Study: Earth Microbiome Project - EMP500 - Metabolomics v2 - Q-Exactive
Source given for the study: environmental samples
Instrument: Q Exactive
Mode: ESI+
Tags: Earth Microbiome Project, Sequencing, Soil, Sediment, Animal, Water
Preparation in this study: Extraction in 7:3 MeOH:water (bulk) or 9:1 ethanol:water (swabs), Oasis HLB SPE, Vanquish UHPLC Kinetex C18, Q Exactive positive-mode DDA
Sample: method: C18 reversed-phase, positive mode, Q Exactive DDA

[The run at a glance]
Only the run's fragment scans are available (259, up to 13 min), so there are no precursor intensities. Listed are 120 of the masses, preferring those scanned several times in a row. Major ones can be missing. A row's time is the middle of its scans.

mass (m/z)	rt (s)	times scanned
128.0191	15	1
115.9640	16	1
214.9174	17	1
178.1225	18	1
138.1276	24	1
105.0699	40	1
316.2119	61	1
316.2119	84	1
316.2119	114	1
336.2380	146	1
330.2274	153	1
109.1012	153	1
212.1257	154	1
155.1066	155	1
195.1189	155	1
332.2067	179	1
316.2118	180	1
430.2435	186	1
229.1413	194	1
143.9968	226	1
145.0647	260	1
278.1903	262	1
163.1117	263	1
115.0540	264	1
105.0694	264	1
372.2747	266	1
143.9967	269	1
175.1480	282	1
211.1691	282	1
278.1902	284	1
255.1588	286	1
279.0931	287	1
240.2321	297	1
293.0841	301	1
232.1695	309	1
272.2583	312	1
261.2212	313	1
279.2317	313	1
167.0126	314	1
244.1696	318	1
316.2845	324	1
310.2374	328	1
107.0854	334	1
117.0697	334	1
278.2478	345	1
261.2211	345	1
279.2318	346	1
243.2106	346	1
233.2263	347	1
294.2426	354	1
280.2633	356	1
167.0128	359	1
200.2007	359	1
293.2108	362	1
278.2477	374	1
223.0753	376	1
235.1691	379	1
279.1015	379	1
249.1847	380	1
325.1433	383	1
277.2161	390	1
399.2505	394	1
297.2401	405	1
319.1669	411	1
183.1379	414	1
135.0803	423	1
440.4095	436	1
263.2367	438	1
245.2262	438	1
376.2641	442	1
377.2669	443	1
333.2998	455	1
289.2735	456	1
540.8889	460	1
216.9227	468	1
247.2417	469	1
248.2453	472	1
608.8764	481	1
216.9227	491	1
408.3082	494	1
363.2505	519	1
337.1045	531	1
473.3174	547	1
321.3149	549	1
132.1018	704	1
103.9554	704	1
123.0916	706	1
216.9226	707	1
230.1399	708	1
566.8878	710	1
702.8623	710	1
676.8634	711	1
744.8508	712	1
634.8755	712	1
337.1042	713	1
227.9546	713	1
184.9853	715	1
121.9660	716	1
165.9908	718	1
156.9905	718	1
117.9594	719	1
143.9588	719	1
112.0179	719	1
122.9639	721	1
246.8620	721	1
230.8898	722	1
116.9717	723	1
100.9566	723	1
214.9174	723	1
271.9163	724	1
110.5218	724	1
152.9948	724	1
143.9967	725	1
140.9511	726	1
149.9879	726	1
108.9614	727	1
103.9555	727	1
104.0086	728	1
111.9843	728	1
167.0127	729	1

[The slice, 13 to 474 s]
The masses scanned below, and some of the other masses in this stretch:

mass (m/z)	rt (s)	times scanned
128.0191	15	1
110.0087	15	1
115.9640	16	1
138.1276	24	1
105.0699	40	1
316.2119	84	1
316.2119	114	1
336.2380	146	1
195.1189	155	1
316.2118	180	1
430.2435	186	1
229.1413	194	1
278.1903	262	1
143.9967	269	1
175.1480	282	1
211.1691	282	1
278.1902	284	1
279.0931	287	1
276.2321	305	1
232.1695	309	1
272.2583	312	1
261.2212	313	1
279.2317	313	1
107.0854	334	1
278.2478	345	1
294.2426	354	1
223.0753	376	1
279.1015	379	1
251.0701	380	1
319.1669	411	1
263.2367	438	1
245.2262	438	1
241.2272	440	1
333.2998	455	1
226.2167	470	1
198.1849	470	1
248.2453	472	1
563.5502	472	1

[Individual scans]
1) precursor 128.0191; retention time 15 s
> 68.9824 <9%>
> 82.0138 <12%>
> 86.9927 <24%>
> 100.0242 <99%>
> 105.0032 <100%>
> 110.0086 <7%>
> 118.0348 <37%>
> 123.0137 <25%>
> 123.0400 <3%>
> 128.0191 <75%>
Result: Likely magnesium adduct ion: MgC3H6NO3+. Confidence 0.73.

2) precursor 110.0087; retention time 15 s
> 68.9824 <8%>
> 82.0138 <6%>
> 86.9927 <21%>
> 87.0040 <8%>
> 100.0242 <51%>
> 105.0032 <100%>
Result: Likely magnesium adduct ion: MgC3H4NO2+. Confidence 0.97.

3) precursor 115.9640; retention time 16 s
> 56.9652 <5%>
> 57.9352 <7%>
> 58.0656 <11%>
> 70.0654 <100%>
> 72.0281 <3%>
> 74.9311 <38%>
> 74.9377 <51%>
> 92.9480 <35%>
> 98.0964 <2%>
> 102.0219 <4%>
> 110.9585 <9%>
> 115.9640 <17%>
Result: Likely nickel adduct ion: NiC2H4NO+. This scan alone may not settle the call. Confidence 0.81.

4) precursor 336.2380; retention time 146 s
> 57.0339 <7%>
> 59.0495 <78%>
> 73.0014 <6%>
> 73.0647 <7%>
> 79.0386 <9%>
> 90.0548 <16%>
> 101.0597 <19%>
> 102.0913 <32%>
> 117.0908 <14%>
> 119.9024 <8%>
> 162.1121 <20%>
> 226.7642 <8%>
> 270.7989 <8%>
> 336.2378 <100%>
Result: Formula only (level 4): ion C16H34NO6+; adduct uncertain.
Peak assignments:
  336.2378 = C16H34NO6+ (precursor)
  162.1121 = C7H16NO3+
  117.0908 = C6H13O2+
  101.0597 = C5H9O2+
  79.0386 = C2H7O3+
  73.0647 = C4H9O+
  59.0495 = C3H7O+
  57.0339 = C3H5O+

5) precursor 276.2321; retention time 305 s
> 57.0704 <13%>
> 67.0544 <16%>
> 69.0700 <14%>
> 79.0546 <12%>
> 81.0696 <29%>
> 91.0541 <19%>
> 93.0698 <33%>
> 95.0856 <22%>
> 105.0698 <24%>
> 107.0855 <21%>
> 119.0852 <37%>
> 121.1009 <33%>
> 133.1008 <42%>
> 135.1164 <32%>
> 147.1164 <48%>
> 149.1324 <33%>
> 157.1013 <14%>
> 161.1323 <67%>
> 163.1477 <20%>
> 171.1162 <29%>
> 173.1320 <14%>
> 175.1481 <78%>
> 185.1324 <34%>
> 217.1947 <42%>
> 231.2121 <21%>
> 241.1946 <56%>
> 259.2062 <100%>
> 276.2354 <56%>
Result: Ion formula C18H30NO+; adduct and structure open. Confidence 0.98.
Peak assignments:
  259.2062 = C18H27O+
  241.1946 = C18H25+
  217.1947 = C16H25+
  175.1481 = C13H19+
  173.1320 = C13H17+
  163.1477 = C12H19+
  161.1323 = C12H17+
  149.1324 = C11H17+
  147.1164 = C11H15+
  135.1164 = C10H15+
  133.1008 = C10H13+
  121.1009 = C9H13+
  119.0852 = C9H11+
  107.0855 = C8H11+
  105.0698 = C8H9+
  95.0856 = C7H11+
  93.0698 = C7H9+
  91.0541 = C7H7+
  81.0696 = C6H9+
  79.0546 = C6H7+
  69.0700 = C5H9+
  67.0544 = C5H7+
  57.0704 = C4H9+

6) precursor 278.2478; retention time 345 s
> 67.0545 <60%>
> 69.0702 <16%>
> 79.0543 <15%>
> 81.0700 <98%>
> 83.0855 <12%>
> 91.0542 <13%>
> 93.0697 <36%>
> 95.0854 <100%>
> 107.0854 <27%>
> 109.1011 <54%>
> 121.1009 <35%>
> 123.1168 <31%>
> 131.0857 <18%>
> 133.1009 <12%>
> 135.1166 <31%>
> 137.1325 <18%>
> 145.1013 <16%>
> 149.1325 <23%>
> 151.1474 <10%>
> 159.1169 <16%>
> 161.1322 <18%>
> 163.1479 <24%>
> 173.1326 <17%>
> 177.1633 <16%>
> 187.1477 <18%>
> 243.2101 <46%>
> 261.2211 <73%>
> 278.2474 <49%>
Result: Ion formula C18H32NO+; adduct and structure open. Confidence 0.98.
Peak assignments:
  278.2474 = C18H32NO+ (precursor)
  261.2211 = C18H29O+
  243.2101 = C18H27+
  177.1633 = C13H21+
  163.1479 = C12H19+
  161.1322 = C12H17+
  151.1474 = C11H19+
  149.1325 = C11H17+
  145.1013 = C11H13+
  137.1325 = C10H17+
  135.1166 = C10H15+
  133.1009 = C10H13+
  131.0857 = C10H11+
  123.1168 = C9H15+
  121.1009 = C9H13+
  109.1011 = C8H13+
  107.0854 = C8H11+
  95.0854 = C7H11+
  93.0697 = C7H9+
  91.0542 = C7H7+
  83.0855 = C6H11+
  81.0700 = C6H9+
  79.0543 = C6H7+
  69.0702 = C5H9+
  67.0545 = C5H7+

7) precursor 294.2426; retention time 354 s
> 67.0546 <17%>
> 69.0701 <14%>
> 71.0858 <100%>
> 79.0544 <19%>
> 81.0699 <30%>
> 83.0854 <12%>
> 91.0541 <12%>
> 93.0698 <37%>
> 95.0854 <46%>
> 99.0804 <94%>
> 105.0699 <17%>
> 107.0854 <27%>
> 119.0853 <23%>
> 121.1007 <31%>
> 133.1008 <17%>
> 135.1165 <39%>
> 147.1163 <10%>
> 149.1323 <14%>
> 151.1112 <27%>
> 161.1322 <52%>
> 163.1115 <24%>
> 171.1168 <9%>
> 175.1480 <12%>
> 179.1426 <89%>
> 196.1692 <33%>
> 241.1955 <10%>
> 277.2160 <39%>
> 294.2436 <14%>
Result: Ion formula C18H32NO2+; adduct and structure open. Confidence 0.99.
Peak assignments:
  294.2436 = C18H32NO2+ (precursor)
  277.2160 = C18H29O2+
  241.1955 = C18H25+
  196.1692 = C12H22NO+
  179.1426 = C12H19O+
  175.1480 = C13H19+
  163.1115 = C11H15O+
  161.1322 = C12H17+
  151.1112 = C10H15O+
  149.1323 = C11H17+
  147.1163 = C11H15+
  135.1165 = C10H15+
  133.1008 = C10H13+
  121.1007 = C9H13+
  119.0853 = C9H11+
  107.0854 = C8H11+
  105.0699 = C8H9+
  99.0804 = C6H11O+
  95.0854 = C7H11+
  93.0698 = C7H9+
  91.0541 = C7H7+
  83.0854 = C6H11+
  81.0699 = C6H9+
  79.0544 = C6H7+
  71.0858 = C5H11+
  69.0701 = C5H9+
  67.0546 = C5H7+

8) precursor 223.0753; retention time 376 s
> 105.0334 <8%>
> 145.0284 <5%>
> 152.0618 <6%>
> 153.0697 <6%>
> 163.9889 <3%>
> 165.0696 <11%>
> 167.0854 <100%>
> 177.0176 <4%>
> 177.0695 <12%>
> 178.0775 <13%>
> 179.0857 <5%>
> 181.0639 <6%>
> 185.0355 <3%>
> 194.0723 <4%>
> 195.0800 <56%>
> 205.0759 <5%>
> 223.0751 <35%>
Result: Ion formula C15H11O2+; adduct and structure open. Confidence 1.00.
Peak assignments:
  223.0751 = C15H11O2+ (precursor)
  195.0800 = C14H11O+
  181.0639 = C13H9O+
  179.0857 = C14H11+
  178.0775 = C14H10+•
  177.0695 = C14H9+
  167.0854 = C13H11+
  165.0696 = C13H9+
  153.0697 = C12H9+
  145.0284 = C9H5O2+
  105.0334 = C7H5O+

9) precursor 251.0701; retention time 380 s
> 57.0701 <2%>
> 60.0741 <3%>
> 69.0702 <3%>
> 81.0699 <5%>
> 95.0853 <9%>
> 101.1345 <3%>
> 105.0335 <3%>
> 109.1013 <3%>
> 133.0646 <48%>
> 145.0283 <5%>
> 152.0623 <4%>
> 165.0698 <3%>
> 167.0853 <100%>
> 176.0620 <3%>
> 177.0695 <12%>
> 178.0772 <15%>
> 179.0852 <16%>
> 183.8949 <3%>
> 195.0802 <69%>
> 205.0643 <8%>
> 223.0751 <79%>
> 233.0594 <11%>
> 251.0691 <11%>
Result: Ion formula C16H11O3+; adduct and structure open. Confidence 1.00.
Peak assignments:
  251.0691 = C16H11O3+ (precursor)
  233.0594 = C16H9O2+
  223.0751 = C15H11O2+
  205.0643 = C15H9O+
  195.0802 = C14H11O+
  179.0852 = C14H11+
  178.0772 = C14H10+•
  177.0695 = C14H9+
  167.0853 = C13H11+
  145.0283 = C9H5O2+

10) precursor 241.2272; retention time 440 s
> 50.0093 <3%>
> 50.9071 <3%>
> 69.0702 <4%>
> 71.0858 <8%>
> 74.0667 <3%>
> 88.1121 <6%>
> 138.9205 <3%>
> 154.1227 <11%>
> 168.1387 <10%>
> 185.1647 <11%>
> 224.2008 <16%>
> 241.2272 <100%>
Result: Ion C14H29N2O+, likely [M+H]+ of C14H28N2O; structure open. Confidence 0.84.
Peak assignments:
  241.2272 = C14H29N2O+ (precursor)
  224.2008 = C14H26NO+
  185.1647 = C10H21N2O+
  168.1387 = C10H18NO+
  154.1227 = C9H16NO+
  88.1121 = C5H14N+
  71.0858 = C5H11+
  69.0702 = C5H9+

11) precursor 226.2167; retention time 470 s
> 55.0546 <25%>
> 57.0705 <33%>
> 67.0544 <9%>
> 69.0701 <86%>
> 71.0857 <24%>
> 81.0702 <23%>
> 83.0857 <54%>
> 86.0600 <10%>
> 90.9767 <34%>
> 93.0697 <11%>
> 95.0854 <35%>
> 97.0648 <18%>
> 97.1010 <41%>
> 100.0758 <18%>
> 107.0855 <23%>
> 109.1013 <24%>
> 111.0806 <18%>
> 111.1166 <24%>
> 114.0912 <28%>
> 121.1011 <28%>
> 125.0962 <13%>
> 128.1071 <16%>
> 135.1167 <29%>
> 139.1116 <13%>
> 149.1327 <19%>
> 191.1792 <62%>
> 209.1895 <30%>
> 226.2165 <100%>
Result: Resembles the [M+H]+ spectrum of FA 18:1 amide (m/z 282.2791); the precursor differs by -C4H8. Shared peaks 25, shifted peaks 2. That gives C14H27NO ([M+H]+). Probably C4H8 fewer (shorter chain); the site is not known. Treat the relationship as a lead only.
Peak assignments:
  226.2165 = C14H28NO+ (precursor)
  209.1895 = C14H25O+
  191.1792 = C14H23+
  149.1327 = C11H17+
  139.1116 = C9H15O+
  128.1071 = C7H14NO+
  125.0962 = C8H13O+
  121.1011 = C9H13+
  114.0912 = C6H12NO+
  111.1166 = C8H15+
  111.0806 = C7H11O+
  109.1013 = C8H13+
  107.0855 = C8H11+
  100.0758 = C5H10NO+
  97.1010 = C7H13+
  97.0648 = C6H9O+
  95.0854 = C7H11+
  93.0697 = C7H9+
  86.0600 = C4H8NO+
  83.0857 = C6H11+
  81.0702 = C6H9+
  71.0857 = C5H11+
  69.0701 = C5H9+
  67.0544 = C5H7+
  57.0705 = C4H9+
  55.0546 = C4H7+

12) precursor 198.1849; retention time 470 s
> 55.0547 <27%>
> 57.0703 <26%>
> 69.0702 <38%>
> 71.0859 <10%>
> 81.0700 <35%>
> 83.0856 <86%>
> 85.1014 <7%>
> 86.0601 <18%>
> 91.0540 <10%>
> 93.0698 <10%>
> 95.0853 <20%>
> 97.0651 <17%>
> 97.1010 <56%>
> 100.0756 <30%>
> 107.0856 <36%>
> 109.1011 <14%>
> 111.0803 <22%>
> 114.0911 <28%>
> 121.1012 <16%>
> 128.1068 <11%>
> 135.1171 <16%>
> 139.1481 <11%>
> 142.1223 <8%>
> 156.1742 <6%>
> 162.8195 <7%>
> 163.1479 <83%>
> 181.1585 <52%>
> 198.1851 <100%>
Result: Ion formula C12H24NO+; adduct and structure open. Confidence 1.00.
Peak assignments:
  198.1851 = C12H24NO+ (precursor)
  181.1585 = C12H21O+
  163.1479 = C12H19+
  156.1742 = C10H22N+
  142.1223 = C8H16NO+
  139.1481 = C10H19+
  135.1171 = C10H15+
  128.1068 = C7H14NO+
  121.1012 = C9H13+
  114.0911 = C6H12NO+
  111.0803 = C7H11O+
  109.1011 = C8H13+
  107.0856 = C8H11+
  100.0756 = C5H10NO+
  97.1010 = C7H13+
  97.0651 = C6H9O+
  95.0853 = C7H11+
  93.0698 = C7H9+
  91.0540 = C7H7+
  86.0601 = C4H8NO+
  85.1014 = C6H13+
  83.0856 = C6H11+
  81.0700 = C6H9+
  71.0859 = C5H11+
  69.0702 = C5H9+
  57.0703 = C4H9+
  55.0547 = C4H7+

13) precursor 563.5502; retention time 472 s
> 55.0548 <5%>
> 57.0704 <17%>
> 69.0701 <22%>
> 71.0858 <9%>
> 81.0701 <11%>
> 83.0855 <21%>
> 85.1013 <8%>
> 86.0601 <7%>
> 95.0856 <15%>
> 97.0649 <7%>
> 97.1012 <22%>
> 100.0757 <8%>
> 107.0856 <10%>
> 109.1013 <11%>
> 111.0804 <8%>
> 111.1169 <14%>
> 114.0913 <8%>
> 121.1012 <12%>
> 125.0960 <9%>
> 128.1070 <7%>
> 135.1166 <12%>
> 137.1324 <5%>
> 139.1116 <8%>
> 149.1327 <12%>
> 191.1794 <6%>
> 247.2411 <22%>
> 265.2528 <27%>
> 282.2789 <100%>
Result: Ion formula C36H71N2O2+; adduct and structure open. Confidence 1.00.
Peak assignments:
  282.2789 = C18H36NO+
  265.2528 = C18H33O+
  247.2411 = C18H31+
  191.1794 = C14H23+
  149.1327 = C11H17+
  139.1116 = C9H15O+
  137.1324 = C10H17+
  135.1166 = C10H15+
  128.1070 = C7H14NO+
  125.0960 = C8H13O+
  121.1012 = C9H13+
  114.0913 = C6H12NO+
  111.1169 = C8H15+
  111.0804 = C7H11O+
  109.1013 = C8H13+
  107.0856 = C8H11+
  100.0757 = C5H10NO+
  97.1012 = C7H13+
  97.0649 = C6H9O+
  95.0856 = C7H11+
  86.0601 = C4H8NO+
  85.1013 = C6H13+
  83.0855 = C6H11+
  81.0701 = C6H9+
  71.0858 = C5H11+
  69.0701 = C5H9+
  57.0704 = C4H9+
  55.0548 = C4H7+

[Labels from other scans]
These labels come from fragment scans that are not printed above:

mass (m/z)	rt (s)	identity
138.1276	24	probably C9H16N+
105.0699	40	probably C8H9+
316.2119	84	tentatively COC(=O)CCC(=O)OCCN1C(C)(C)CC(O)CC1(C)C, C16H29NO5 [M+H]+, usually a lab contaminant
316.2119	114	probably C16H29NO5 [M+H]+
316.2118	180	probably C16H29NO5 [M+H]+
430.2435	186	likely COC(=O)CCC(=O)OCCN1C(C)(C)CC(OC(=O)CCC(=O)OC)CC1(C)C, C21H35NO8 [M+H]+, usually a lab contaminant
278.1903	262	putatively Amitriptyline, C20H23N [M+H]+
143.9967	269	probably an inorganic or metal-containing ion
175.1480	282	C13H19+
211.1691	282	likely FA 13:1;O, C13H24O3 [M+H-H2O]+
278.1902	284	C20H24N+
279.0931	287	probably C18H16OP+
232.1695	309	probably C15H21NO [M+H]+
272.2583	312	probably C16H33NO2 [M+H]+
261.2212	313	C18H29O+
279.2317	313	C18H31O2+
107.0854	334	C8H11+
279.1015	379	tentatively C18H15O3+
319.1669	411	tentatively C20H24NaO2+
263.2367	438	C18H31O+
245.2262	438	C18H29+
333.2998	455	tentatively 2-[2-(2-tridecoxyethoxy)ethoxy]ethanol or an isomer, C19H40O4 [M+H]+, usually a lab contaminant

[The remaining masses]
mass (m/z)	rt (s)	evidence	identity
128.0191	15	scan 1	probably a magnesium adduct ion
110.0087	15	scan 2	probably a magnesium adduct ion
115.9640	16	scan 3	probably a nickel adduct ion
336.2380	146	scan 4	C16H34NO6+
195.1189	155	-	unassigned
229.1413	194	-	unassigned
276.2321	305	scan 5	C18H30NO+
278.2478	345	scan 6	C18H32NO+
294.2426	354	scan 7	C18H32NO2+
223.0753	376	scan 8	C15H11O2+
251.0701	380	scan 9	C16H11O3+
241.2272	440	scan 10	probably C14H28N2O [M+H]+
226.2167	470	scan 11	probably C14H27NO [M+H]+
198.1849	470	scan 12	C12H24NO+
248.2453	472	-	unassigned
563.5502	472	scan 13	C36H71N2O2+